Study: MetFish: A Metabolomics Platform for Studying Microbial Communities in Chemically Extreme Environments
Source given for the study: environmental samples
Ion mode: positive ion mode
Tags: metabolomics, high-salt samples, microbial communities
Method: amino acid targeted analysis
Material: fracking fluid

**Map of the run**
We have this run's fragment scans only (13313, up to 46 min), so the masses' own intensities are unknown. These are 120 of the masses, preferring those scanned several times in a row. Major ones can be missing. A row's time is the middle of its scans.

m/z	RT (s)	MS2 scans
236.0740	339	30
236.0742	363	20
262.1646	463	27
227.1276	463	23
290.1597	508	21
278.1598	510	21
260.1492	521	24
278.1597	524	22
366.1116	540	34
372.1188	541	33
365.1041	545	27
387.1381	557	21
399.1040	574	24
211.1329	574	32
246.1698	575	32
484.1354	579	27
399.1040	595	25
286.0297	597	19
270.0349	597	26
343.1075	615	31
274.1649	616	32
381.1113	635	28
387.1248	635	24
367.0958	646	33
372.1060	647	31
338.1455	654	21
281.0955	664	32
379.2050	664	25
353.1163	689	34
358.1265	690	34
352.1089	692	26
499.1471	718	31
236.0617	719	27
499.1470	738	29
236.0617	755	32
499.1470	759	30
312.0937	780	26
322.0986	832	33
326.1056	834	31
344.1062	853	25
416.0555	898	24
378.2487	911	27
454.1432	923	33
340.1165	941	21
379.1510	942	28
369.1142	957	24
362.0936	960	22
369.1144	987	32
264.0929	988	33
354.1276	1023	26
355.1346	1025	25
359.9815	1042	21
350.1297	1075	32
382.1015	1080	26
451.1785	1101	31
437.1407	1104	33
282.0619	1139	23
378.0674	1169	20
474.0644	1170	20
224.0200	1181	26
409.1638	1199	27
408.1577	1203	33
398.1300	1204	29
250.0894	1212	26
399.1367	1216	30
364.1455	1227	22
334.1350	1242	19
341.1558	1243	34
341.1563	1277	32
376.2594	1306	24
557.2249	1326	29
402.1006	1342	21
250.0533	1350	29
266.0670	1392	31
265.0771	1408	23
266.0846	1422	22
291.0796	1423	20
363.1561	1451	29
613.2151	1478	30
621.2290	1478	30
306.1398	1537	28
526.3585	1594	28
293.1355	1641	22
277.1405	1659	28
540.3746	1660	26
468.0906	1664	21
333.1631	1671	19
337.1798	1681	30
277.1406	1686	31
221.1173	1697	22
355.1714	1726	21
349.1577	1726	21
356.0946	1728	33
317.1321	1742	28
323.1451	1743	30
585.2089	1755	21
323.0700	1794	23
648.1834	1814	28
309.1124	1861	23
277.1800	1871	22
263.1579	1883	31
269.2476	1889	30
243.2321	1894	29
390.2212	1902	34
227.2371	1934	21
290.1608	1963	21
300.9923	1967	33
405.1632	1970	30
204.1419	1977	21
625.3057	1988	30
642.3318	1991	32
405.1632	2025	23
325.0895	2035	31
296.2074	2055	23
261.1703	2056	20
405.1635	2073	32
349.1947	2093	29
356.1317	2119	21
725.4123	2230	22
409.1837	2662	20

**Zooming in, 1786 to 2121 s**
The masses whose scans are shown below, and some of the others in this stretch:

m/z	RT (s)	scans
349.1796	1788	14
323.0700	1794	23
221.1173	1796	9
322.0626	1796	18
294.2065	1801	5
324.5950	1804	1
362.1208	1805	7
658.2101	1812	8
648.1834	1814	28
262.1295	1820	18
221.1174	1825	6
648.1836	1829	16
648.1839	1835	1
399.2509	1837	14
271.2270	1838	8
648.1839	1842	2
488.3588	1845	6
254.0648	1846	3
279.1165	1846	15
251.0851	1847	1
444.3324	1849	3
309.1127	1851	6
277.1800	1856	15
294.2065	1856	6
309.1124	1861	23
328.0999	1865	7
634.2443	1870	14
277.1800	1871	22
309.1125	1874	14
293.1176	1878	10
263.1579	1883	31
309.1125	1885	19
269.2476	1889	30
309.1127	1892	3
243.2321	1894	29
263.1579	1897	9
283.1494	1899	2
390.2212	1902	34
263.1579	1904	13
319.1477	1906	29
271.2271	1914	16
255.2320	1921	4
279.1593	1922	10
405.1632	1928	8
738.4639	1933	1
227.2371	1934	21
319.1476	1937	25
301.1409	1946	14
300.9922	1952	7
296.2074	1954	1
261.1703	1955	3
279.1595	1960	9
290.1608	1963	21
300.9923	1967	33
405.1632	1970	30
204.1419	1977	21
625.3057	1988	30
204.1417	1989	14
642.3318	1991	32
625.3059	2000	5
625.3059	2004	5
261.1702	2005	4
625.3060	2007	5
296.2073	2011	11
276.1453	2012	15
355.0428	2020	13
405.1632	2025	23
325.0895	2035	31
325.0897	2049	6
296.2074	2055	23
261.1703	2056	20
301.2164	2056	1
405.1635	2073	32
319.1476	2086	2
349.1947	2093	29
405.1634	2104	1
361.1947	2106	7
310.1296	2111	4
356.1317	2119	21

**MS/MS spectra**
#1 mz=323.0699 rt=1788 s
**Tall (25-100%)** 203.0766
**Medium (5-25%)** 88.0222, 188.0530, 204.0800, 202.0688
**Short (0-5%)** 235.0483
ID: Formula only (level 4): C14H14N2O5S, [M+H]+.
Peak formulas, by exact mass:
  88.0222 = C3H6NS+
  188.0530 = C11H10NS+
  202.0688 = C12H12NS+
  203.0766 = C12H13NS+•

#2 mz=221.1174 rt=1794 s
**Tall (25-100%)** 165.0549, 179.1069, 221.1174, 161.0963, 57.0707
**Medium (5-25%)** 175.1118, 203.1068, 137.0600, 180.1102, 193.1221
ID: Likely formula C13H16O3 ([M+H]+, ion C13H17O3+).
Peak formulas, by exact mass:
  57.0707 = C4H9+
  137.0600 = C8H9O2+ (C5H8O lost)
  161.0963 = C11H13O+ (C2H4O2 lost)
  165.0549 = C9H9O3+ (C4H8 lost)
  175.1118 = C12H15O+ (CH2O2 lost)
  179.1069 = C11H15O2+ (C2H2O lost)
  203.1068 = C13H15O2+ (H2O lost)
  221.1174 = C13H17O3+ precursor

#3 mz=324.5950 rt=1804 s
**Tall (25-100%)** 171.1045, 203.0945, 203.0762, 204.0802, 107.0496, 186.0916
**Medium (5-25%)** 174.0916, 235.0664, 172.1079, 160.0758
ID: By mass alone: 107.0496 C7H7O+. No confident formula. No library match.

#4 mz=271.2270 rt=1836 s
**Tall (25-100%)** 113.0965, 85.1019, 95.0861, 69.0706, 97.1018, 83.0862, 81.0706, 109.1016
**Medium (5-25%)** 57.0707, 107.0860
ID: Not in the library, but it fragments like FA 14:1 offset by +44.0262 = +C2H4O. (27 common, 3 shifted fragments) Ion C16H31O3+, neutral C16H30O3. The scaffold is a hypothesis.
Peak formulas, by exact mass:
  57.0707 = C4H9+
  69.0706 = C5H9+
  81.0706 = C6H9+
  83.0862 = C6H11+
  85.1019 = C6H13+
  95.0861 = C7H11+
  97.1018 = C7H13+
  107.0860 = C8H11+
  109.1016 = C8H13+
  113.0965 = C7H13O+

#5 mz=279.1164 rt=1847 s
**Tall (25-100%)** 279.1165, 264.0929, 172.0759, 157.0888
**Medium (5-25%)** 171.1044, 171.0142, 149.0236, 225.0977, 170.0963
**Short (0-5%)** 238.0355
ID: Likely formula C14H18N2O2S ([M+H]+, ion C14H19N2O2S+). Likely class: Naphthalenes.
Ranked candidates for C14H18N2O2S [M+H]+:
  5-(dimethylamino)-N,N-dimethylnaphthalene-1-sulfonamide, CN(C)c1cccc2c(S(=O)(=O)N(C)C)cccc12, p=0.21
  5-(dimethylamino)-N-ethylnaphthalene-1-sulfonamide, CCNS(=O)(=O)c1cccc2c(N(C)C)cccc12, p=0.17
  other, p=0.62
Peak formulas, by exact mass:
  157.0888 = C11H11N+•
  172.0759 = C11H10NO+
  264.0929 = C13H16N2O2S+•
  279.1165 = C14H19N2O2S+ precursor

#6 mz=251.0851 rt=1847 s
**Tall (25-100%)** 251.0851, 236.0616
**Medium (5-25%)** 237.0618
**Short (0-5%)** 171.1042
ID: Ion formula C12H15N2O2S+; adduct and structure open. Likely class: Naphthalenes. May be an in-source fragment.
Peak formulas, by exact mass:
  236.0616 = C11H12N2O2S+•
  251.0851 = C12H15N2O2S+ precursor

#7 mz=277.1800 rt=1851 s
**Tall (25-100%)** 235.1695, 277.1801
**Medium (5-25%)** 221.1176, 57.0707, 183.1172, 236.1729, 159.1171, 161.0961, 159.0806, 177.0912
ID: Ion formula C17H25O3+; adduct and structure open.
Peak formulas, by exact mass:
  57.0707 = C4H9+
  159.0806 = C11H11O+
  159.1171 = C12H15+
  161.0961 = C11H13O+
  177.0912 = C11H13O2+
  183.1172 = C14H15+
  221.1176 = C13H17O3+ (C4H8 lost)
  235.1695 = C15H23O2+ (C2H2O lost)
  277.1801 = C17H25O3+ precursor

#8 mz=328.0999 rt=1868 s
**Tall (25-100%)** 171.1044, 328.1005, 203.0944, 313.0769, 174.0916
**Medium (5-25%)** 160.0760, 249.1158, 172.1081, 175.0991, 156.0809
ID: By mass alone: 160.0760 C10H10NO+, 156.0809 C11H10N+. No confident formula. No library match.

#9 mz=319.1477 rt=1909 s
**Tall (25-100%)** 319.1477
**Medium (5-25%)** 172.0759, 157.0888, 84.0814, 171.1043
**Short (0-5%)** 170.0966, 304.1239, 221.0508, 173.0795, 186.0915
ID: [M+H]+ of C17H22N2O2S, probably N,N-dimethyl-5-piperidin-1-ylsulfonylnaphthalen-1-amine, CN(C)c1cccc2c(S(=O)(=O)N3CCCCC3)cccc12. Likely class: Naphthalenes.
Ranked candidates for C17H22N2O2S [M+H]+:
  N,N-dimethyl-5-piperidin-1-ylsulfonylnaphthalen-1-amine, CN(C)c1cccc2c(S(=O)(=O)N3CCCCC3)cccc12, p=0.74
  other, p=0.26
Peak formulas, by exact mass:
  84.0814 = C5H10N+ tetrahydropyridinium (piperidine type)
  157.0888 = C11H11N+•
  172.0759 = C11H10NO+
  186.0915 = C12H12NO+
  221.0508 = C11H11NO2S+•
  319.1477 = C17H23N2O2S+ precursor

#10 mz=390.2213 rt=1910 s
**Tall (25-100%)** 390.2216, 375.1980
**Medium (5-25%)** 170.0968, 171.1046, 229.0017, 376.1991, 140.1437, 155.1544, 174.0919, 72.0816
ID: Likely formula C21H31N3O2S ([M+H]+, ion C21H32N3O2S+).
Peak formulas, by exact mass:
  72.0816 = C4H10N+
  140.1437 = C9H18N+
  155.1544 = C9H19N2+
  174.0919 = C11H12NO+
  375.1980 = C20H29N3O2S+•
  390.2216 = C21H32N3O2S+ precursor

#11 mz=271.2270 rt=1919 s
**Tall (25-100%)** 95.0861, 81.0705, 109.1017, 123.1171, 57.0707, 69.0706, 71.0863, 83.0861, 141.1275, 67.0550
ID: Likely formula C16H30O3 ([M+H]+, ion C16H31O3+).
Peak formulas, by exact mass:
  57.0707 = C4H9+
  67.0550 = C5H7+
  69.0706 = C5H9+
  71.0863 = C5H11+
  81.0705 = C6H9+
  83.0861 = C6H11+
  95.0861 = C7H11+
  109.1017 = C8H13+
  123.1171 = C9H15+
  141.1275 = C9H17O+

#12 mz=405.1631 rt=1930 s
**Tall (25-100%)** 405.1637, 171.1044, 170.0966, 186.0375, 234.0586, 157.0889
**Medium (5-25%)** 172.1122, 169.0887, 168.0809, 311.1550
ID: Likely formula C24H24N2O2S ([M+H]+, ion C24H25N2O2S+).
Peak formulas, by exact mass:
  157.0889 = C11H11N+•
  168.0809 = C12H10N+
  169.0887 = C12H11N+•
  172.1122 = C12H14N+
  186.0375 = C11H8NS+
  234.0586 = C12H12NO2S+
  311.1550 = C22H19N2+ (C2H6O2S lost)
  405.1637 = C24H25N2O2S+ precursor

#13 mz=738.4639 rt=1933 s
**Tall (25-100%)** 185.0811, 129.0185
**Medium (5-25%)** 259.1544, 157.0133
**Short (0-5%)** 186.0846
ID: [2M+NH4]+ of C18H32O7; best candidate, uncertain: Tributyl citrate, CCCCOC(=O)CC(O)(CC(=O)OCCCC)C(=O)OCCCC. This ion alone may not settle the call.
Peak formulas, by exact mass:
  129.0185 = C5H5O4+
  157.0133 = C6H5O5+
  185.0811 = C9H13O4+
  259.1544 = C13H23O5+

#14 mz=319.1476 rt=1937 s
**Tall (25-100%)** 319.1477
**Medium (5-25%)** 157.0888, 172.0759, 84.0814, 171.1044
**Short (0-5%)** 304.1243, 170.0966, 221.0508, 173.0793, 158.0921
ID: [M+H]+ of C17H22N2O2S, probably N,N-dimethyl-5-piperidin-1-ylsulfonylnaphthalen-1-amine, CN(C)c1cccc2c(S(=O)(=O)N3CCCCC3)cccc12. Likely class: Naphthalenes.
Ranked candidates for C17H22N2O2S [M+H]+:
  N,N-dimethyl-5-piperidin-1-ylsulfonylnaphthalen-1-amine, CN(C)c1cccc2c(S(=O)(=O)N3CCCCC3)cccc12, p=0.74
  other, p=0.26
Peak formulas, by exact mass:
  84.0814 = C5H10N+ tetrahydropyridinium (piperidine type)
  157.0888 = C11H11N+•
  172.0759 = C11H10NO+
  221.0508 = C11H11NO2S+•
  304.1243 = C16H20N2O2S+•
  319.1477 = C17H23N2O2S+ precursor

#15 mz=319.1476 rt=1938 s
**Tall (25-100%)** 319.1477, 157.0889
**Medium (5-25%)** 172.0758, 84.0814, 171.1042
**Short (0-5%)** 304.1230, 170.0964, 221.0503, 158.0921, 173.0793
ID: [M+H]+ of C17H22N2O2S, probably N,N-dimethyl-5-piperidin-1-ylsulfonylnaphthalen-1-amine, CN(C)c1cccc2c(S(=O)(=O)N3CCCCC3)cccc12. Likely class: Naphthalenes.
Ranked candidates for C17H22N2O2S [M+H]+:
  N,N-dimethyl-5-piperidin-1-ylsulfonylnaphthalen-1-amine, CN(C)c1cccc2c(S(=O)(=O)N3CCCCC3)cccc12, p=0.74
  other, p=0.26
Peak formulas, by exact mass:
  84.0814 = C5H10N+ tetrahydropyridinium (piperidine type)
  157.0889 = C11H11N+•
  172.0758 = C11H10NO+
  319.1477 = C17H23N2O2S+ precursor

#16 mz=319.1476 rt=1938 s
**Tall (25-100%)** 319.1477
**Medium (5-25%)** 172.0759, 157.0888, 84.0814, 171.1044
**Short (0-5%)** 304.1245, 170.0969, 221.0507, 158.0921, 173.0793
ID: [M+H]+ of C17H22N2O2S, probably N,N-dimethyl-5-piperidin-1-ylsulfonylnaphthalen-1-amine, CN(C)c1cccc2c(S(=O)(=O)N3CCCCC3)cccc12. Likely class: Naphthalenes.
Ranked candidates for C17H22N2O2S [M+H]+:
  N,N-dimethyl-5-piperidin-1-ylsulfonylnaphthalen-1-amine, CN(C)c1cccc2c(S(=O)(=O)N3CCCCC3)cccc12, p=0.74
  other, p=0.26
Peak formulas, by exact mass:
  84.0814 = C5H10N+ tetrahydropyridinium (piperidine type)
  157.0888 = C11H11N+•
  172.0759 = C11H10NO+
  221.0507 = C11H11NO2S+•
  304.1245 = C16H20N2O2S+•
  319.1477 = C17H23N2O2S+ precursor

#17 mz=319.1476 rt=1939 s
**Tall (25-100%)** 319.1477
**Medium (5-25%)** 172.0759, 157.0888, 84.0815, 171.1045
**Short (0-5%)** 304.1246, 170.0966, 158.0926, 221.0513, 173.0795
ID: [M+H]+ of C17H22N2O2S, probably N,N-dimethyl-5-piperidin-1-ylsulfonylnaphthalen-1-amine, CN(C)c1cccc2c(S(=O)(=O)N3CCCCC3)cccc12. Likely class: Naphthalenes.
Ranked candidates for C17H22N2O2S [M+H]+:
  N,N-dimethyl-5-piperidin-1-ylsulfonylnaphthalen-1-amine, CN(C)c1cccc2c(S(=O)(=O)N3CCCCC3)cccc12, p=0.74
  other, p=0.26
Peak formulas, by exact mass:
  84.0815 = C5H10N+ tetrahydropyridinium (piperidine type)
  157.0888 = C11H11N+•
  172.0759 = C11H10NO+
  304.1246 = C16H20N2O2S+•
  319.1477 = C17H23N2O2S+ precursor

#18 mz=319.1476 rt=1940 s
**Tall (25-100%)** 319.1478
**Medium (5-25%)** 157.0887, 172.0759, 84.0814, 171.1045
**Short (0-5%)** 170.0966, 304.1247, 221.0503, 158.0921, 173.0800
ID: [M+H]+ of C17H22N2O2S, probably N,N-dimethyl-5-piperidin-1-ylsulfonylnaphthalen-1-amine, CN(C)c1cccc2c(S(=O)(=O)N3CCCCC3)cccc12.
Ranked candidates for C17H22N2O2S [M+H]+:
  N,N-dimethyl-5-piperidin-1-ylsulfonylnaphthalen-1-amine, CN(C)c1cccc2c(S(=O)(=O)N3CCCCC3)cccc12, p=0.74
  other, p=0.26
Peak formulas, by exact mass:
  84.0814 = C5H10N+ tetrahydropyridinium (piperidine type)
  157.0887 = C11H11N+•
  172.0759 = C11H10NO+
  304.1247 = C16H20N2O2S+•
  319.1478 = C17H23N2O2S+ precursor

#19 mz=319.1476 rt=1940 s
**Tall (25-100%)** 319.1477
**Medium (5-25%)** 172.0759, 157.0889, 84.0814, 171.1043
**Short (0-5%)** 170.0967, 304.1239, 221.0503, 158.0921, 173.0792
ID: [M+H]+ of C17H22N2O2S, probably N,N-dimethyl-5-piperidin-1-ylsulfonylnaphthalen-1-amine, CN(C)c1cccc2c(S(=O)(=O)N3CCCCC3)cccc12. Likely class: Naphthalenes.
Ranked candidates for C17H22N2O2S [M+H]+:
  N,N-dimethyl-5-piperidin-1-ylsulfonylnaphthalen-1-amine, CN(C)c1cccc2c(S(=O)(=O)N3CCCCC3)cccc12, p=0.74
  other, p=0.26
Peak formulas, by exact mass:
  84.0814 = C5H10N+ tetrahydropyridinium (piperidine type)
  157.0889 = C11H11N+•
  172.0759 = C11H10NO+
  319.1477 = C17H23N2O2S+ precursor

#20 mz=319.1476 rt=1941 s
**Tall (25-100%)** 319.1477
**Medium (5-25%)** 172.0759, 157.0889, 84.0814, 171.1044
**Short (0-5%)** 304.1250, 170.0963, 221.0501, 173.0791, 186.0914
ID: [M+H]+ of C17H22N2O2S, probably N,N-dimethyl-5-piperidin-1-ylsulfonylnaphthalen-1-amine, CN(C)c1cccc2c(S(=O)(=O)N3CCCCC3)cccc12. Likely class: Naphthalenes.
Ranked candidates for C17H22N2O2S [M+H]+:
  N,N-dimethyl-5-piperidin-1-ylsulfonylnaphthalen-1-amine, CN(C)c1cccc2c(S(=O)(=O)N3CCCCC3)cccc12, p=0.74
  other, p=0.26
Peak formulas, by exact mass:
  84.0814 = C5H10N+ tetrahydropyridinium (piperidine type)
  157.0889 = C11H11N+•
  172.0759 = C11H10NO+
  186.0914 = C12H12NO+
  304.1250 = C16H20N2O2S+•
  319.1477 = C17H23N2O2S+ precursor

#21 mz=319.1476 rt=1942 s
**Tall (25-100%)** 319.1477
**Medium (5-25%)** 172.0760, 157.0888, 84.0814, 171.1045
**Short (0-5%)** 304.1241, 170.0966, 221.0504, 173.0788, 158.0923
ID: [M+H]+ of C17H22N2O2S, probably N,N-dimethyl-5-piperidin-1-ylsulfonylnaphthalen-1-amine, CN(C)c1cccc2c(S(=O)(=O)N3CCCCC3)cccc12. Likely class: Naphthalenes.
Ranked candidates for C17H22N2O2S [M+H]+:
  N,N-dimethyl-5-piperidin-1-ylsulfonylnaphthalen-1-amine, CN(C)c1cccc2c(S(=O)(=O)N3CCCCC3)cccc12, p=0.74
  other, p=0.26
Peak formulas, by exact mass:
  84.0814 = C5H10N+ tetrahydropyridinium (piperidine type)
  157.0888 = C11H11N+•
  172.0760 = C11H10NO+
  319.1477 = C17H23N2O2S+ precursor

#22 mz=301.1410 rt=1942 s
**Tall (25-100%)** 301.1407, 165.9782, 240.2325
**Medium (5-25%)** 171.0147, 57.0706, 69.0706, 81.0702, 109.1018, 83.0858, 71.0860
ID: Ion formula C16H22NaO4+; adduct and structure open. This ion alone may not settle the call.

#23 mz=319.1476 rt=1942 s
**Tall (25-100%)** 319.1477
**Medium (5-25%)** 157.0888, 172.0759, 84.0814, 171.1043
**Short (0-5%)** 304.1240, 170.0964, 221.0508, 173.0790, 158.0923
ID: [M+H]+ of C17H22N2O2S, probably N,N-dimethyl-5-piperidin-1-ylsulfonylnaphthalen-1-amine, CN(C)c1cccc2c(S(=O)(=O)N3CCCCC3)cccc12. Likely class: Naphthalenes.
Ranked candidates for C17H22N2O2S [M+H]+:
  N,N-dimethyl-5-piperidin-1-ylsulfonylnaphthalen-1-amine, CN(C)c1cccc2c(S(=O)(=O)N3CCCCC3)cccc12, p=0.74
  other, p=0.26
Peak formulas, by exact mass:
  84.0814 = C5H10N+ tetrahydropyridinium (piperidine type)
  157.0888 = C11H11N+•
  172.0759 = C11H10NO+
  221.0508 = C11H11NO2S+•
  319.1477 = C17H23N2O2S+ precursor

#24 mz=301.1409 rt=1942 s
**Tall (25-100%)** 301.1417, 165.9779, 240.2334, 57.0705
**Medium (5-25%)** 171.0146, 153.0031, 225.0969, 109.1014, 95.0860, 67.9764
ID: Best ion formula, uncertain: C16H22NaO4+. This ion alone may not settle the call.

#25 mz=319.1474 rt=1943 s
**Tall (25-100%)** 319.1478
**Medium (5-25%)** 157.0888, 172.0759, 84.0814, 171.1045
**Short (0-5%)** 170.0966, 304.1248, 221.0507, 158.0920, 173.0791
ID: [M+H]+ of C17H22N2O2S, probably N,N-dimethyl-5-piperidin-1-ylsulfonylnaphthalen-1-amine, CN(C)c1cccc2c(S(=O)(=O)N3CCCCC3)cccc12. Likely class: Naphthalenes.
Ranked candidates for C17H22N2O2S [M+H]+:
  N,N-dimethyl-5-piperidin-1-ylsulfonylnaphthalen-1-amine, CN(C)c1cccc2c(S(=O)(=O)N3CCCCC3)cccc12, p=0.74
  other, p=0.26
Peak formulas, by exact mass:
  84.0814 = C5H10N+ tetrahydropyridinium (piperidine type)
  157.0888 = C11H11N+•
  172.0759 = C11H10NO+
  221.0507 = C11H11NO2S+•
  304.1248 = C16H20N2O2S+•
  319.1478 = C17H23N2O2S+ precursor

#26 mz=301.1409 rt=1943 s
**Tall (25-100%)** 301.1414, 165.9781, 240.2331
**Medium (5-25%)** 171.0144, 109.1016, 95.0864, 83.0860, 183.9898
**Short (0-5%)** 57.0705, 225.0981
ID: Best ion formula, uncertain: C16H22NaO4+. This ion alone may not settle the call.

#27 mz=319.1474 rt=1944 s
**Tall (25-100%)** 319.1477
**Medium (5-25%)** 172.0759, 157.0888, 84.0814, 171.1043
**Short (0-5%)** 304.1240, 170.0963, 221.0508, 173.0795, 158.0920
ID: [M+H]+ of C17H22N2O2S, probably N,N-dimethyl-5-piperidin-1-ylsulfonylnaphthalen-1-amine, CN(C)c1cccc2c(S(=O)(=O)N3CCCCC3)cccc12. Likely class: Naphthalenes.
Ranked candidates for C17H22N2O2S [M+H]+:
  N,N-dimethyl-5-piperidin-1-ylsulfonylnaphthalen-1-amine, CN(C)c1cccc2c(S(=O)(=O)N3CCCCC3)cccc12, p=0.74
  other, p=0.26
Peak formulas, by exact mass:
  84.0814 = C5H10N+ tetrahydropyridinium (piperidine type)
  157.0888 = C11H11N+•
  172.0759 = C11H10NO+
  319.1477 = C17H23N2O2S+ precursor

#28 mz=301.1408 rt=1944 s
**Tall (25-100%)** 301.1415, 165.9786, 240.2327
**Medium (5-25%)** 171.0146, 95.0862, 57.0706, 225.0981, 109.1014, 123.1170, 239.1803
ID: Best ion formula, uncertain: C16H22NaO4+. This ion alone may not settle the call.

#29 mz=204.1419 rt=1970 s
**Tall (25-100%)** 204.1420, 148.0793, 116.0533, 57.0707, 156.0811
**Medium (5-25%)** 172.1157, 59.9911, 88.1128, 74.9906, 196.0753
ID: Likely formula C10H21NOS ([M+H]+, ion C10H22NOS+). Likely class: Organonitrogen compounds.
Ranked candidates for C10H21NOS [M+H]+:
  O-methyl N,N-dibutylcarbamothioate, CCCCN(CCCC)C(=S)OC, p=0.52
  other, p=0.48
Peak formulas, by exact mass:
  57.0707 = C4H9+
  59.9911 = CH2NS+
  74.9906 = C2H3OS+
  88.1128 = C5H14N+
  116.0533 = C5H10NS+ (C5H12O lost)
  148.0793 = C6H14NOS+ (C4H8 lost)
  172.1157 = C9H18NS+ (CH4O lost)
  204.1420 = C10H22NOS+ precursor

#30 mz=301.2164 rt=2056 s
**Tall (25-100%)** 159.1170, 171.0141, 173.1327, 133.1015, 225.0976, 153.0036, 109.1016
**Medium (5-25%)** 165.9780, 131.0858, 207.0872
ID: Ion formula C20H29O2+; adduct and structure open. Likely class: Prenol lipids.
Peak formulas, by exact mass:
  109.1016 = C8H13+
  131.0858 = C10H11+
  133.1015 = C10H13+
  159.1170 = C12H15+
  173.1327 = C13H17+

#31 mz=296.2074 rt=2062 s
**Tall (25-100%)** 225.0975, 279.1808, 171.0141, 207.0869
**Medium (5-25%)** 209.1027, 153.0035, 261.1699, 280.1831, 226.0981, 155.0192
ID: Neutral losses: NH3 to 279.1808, H2O + NH3 to 261.1699. No confident formula. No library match.

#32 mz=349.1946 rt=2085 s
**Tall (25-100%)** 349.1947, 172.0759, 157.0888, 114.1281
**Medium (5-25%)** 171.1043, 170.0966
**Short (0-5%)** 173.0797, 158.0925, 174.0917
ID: Likely formula C19H28N2O2S ([M+H]+, ion C19H29N2O2S+).
Ranked candidates for C19H28N2O2S [M+H]+:
  CCCCN(CCC)S(=O)(=O)c1cccc2c(N(C)C)cccc12 (in silico), p=0.14
  5-(dimethylamino)-N-hexyl-N-methylnaphthalene-1-sulfonamide, CCCCCCN(C)S(=O)(=O)c1cccc2c(N(C)C)cccc12, p=0.06
  CCCCCCCNS(=O)(=O)c1cccc2c(N(C)C)cccc12 (in silico), p=0.04
  other, p=0.76
Peak formulas, by exact mass:
  114.1281 = C7H16N+
  157.0888 = C11H11N+•
  172.0759 = C11H10NO+
  174.0917 = C11H12NO+
  349.1947 = C19H29N2O2S+ precursor

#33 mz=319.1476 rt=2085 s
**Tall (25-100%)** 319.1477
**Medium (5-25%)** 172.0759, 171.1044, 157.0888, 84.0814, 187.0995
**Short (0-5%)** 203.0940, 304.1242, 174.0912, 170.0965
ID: [M+H]+ of C17H22N2O2S, probably N,N-dimethyl-5-piperidin-1-ylsulfonylnaphthalen-1-amine, CN(C)c1cccc2c(S(=O)(=O)N3CCCCC3)cccc12.
Ranked candidates for C17H22N2O2S [M+H]+:
  N,N-dimethyl-5-piperidin-1-ylsulfonylnaphthalen-1-amine, CN(C)c1cccc2c(S(=O)(=O)N3CCCCC3)cccc12, p=0.71
  other, p=0.29
Peak formulas, by exact mass:
  84.0814 = C5H10N+ tetrahydropyridinium (piperidine type)
  157.0888 = C11H11N+•
  172.0759 = C11H10NO+
  174.0912 = C11H12NO+
  187.0995 = C12H13NO+•
  203.0940 = C12H13NO2+•
  319.1477 = C17H23N2O2S+ precursor

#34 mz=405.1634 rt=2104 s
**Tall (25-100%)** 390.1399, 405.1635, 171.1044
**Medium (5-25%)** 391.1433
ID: Likely formula C24H24N2O2S ([M+H]+, ion C24H25N2O2S+).

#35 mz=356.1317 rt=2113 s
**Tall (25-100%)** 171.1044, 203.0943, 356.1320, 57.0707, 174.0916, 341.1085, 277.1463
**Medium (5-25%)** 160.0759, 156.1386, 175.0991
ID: Likely formula C20H21NO3S ([M+H]+, ion C20H22NO3S+).
Peak formulas, by exact mass:
  57.0707 = C4H9+
  160.0759 = C10H10NO+
  174.0916 = C11H12NO+
  203.0943 = C12H13NO2+•
  341.1085 = C19H19NO3S+•
  356.1320 = C20H22NO3S+ precursor

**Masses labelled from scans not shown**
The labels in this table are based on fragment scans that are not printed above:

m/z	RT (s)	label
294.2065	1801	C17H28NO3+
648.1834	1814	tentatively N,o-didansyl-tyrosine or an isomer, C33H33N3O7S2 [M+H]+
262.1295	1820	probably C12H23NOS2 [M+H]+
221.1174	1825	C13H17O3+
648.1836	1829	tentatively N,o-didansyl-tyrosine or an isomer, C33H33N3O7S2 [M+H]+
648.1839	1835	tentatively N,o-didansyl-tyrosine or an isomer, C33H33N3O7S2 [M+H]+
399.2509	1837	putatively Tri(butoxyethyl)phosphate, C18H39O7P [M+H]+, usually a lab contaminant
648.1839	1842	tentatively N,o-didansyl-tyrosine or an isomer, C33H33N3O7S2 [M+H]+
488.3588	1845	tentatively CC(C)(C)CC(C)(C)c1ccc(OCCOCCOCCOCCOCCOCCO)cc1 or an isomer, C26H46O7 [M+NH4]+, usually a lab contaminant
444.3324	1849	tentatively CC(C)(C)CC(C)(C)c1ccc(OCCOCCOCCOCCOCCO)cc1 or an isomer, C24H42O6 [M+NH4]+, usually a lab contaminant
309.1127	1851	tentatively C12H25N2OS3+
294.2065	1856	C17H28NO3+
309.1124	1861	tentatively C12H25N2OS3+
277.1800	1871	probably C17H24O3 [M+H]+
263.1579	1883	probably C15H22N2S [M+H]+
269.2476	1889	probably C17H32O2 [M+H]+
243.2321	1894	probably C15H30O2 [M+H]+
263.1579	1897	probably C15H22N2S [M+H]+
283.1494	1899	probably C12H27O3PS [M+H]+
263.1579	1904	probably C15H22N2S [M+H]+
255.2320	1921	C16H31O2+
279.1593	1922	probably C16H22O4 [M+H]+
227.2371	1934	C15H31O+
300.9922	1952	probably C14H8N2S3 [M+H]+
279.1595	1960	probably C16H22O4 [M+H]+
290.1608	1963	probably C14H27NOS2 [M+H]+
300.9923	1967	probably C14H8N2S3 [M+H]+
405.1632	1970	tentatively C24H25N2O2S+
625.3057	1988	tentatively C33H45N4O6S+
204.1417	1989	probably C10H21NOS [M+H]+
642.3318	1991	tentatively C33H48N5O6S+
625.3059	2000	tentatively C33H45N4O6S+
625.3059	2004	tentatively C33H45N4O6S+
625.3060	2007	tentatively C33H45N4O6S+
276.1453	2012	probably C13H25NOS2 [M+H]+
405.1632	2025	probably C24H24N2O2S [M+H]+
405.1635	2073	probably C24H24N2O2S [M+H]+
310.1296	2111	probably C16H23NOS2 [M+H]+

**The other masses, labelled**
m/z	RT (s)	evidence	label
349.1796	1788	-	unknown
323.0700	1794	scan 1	probably C14H14N2O5S [M+H]+
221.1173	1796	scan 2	probably C13H16O3 [M+H]+
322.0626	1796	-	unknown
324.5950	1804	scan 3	unknown
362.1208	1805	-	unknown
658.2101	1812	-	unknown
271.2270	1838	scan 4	C16H31O3+
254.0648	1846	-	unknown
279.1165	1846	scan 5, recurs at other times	probably C14H18N2O2S [M+H]+ (perhaps background, or a peak's tail)
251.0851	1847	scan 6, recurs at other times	C12H15N2O2S+ (perhaps background, or a peak's tail)
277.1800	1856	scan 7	C17H25O3+
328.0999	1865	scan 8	unknown
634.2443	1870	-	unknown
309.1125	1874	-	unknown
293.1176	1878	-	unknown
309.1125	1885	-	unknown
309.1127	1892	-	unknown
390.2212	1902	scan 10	probably C21H31N3O2S [M+H]+
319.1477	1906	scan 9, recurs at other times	likely N,N-dimethyl-5-piperidin-1-ylsulfonylnaphthalen-1-amine, C17H22N2O2S [M+H]+ (perhaps background, or a peak's tail)
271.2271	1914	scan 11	probably C16H30O3 [M+H]+
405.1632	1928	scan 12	probably C24H24N2O2S [M+H]+
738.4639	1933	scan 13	tentatively Tributyl citrate, C18H32O7 [2M+NH4]+, usually a lab contaminant
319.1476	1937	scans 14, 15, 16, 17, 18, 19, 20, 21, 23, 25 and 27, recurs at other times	likely N,N-dimethyl-5-piperidin-1-ylsulfonylnaphthalen-1-amine, C17H22N2O2S [M+H]+ (perhaps background, or a peak's tail)
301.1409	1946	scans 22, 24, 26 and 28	probably C16H22NaO4+
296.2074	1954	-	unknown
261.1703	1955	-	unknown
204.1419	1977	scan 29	probably C10H21NOS [M+H]+
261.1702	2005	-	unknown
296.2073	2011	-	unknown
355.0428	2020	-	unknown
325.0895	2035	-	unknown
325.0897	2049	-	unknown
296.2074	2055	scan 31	unknown
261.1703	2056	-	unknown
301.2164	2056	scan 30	C20H29O2+
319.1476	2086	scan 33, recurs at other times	likely N,N-dimethyl-5-piperidin-1-ylsulfonylnaphthalen-1-amine, C17H22N2O2S [M+H]+ (perhaps background, or a peak's tail)
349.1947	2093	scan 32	probably C19H28N2O2S [M+H]+
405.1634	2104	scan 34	probably C24H24N2O2S [M+H]+
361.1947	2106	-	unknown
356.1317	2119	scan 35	probably C20H21NO3S [M+H]+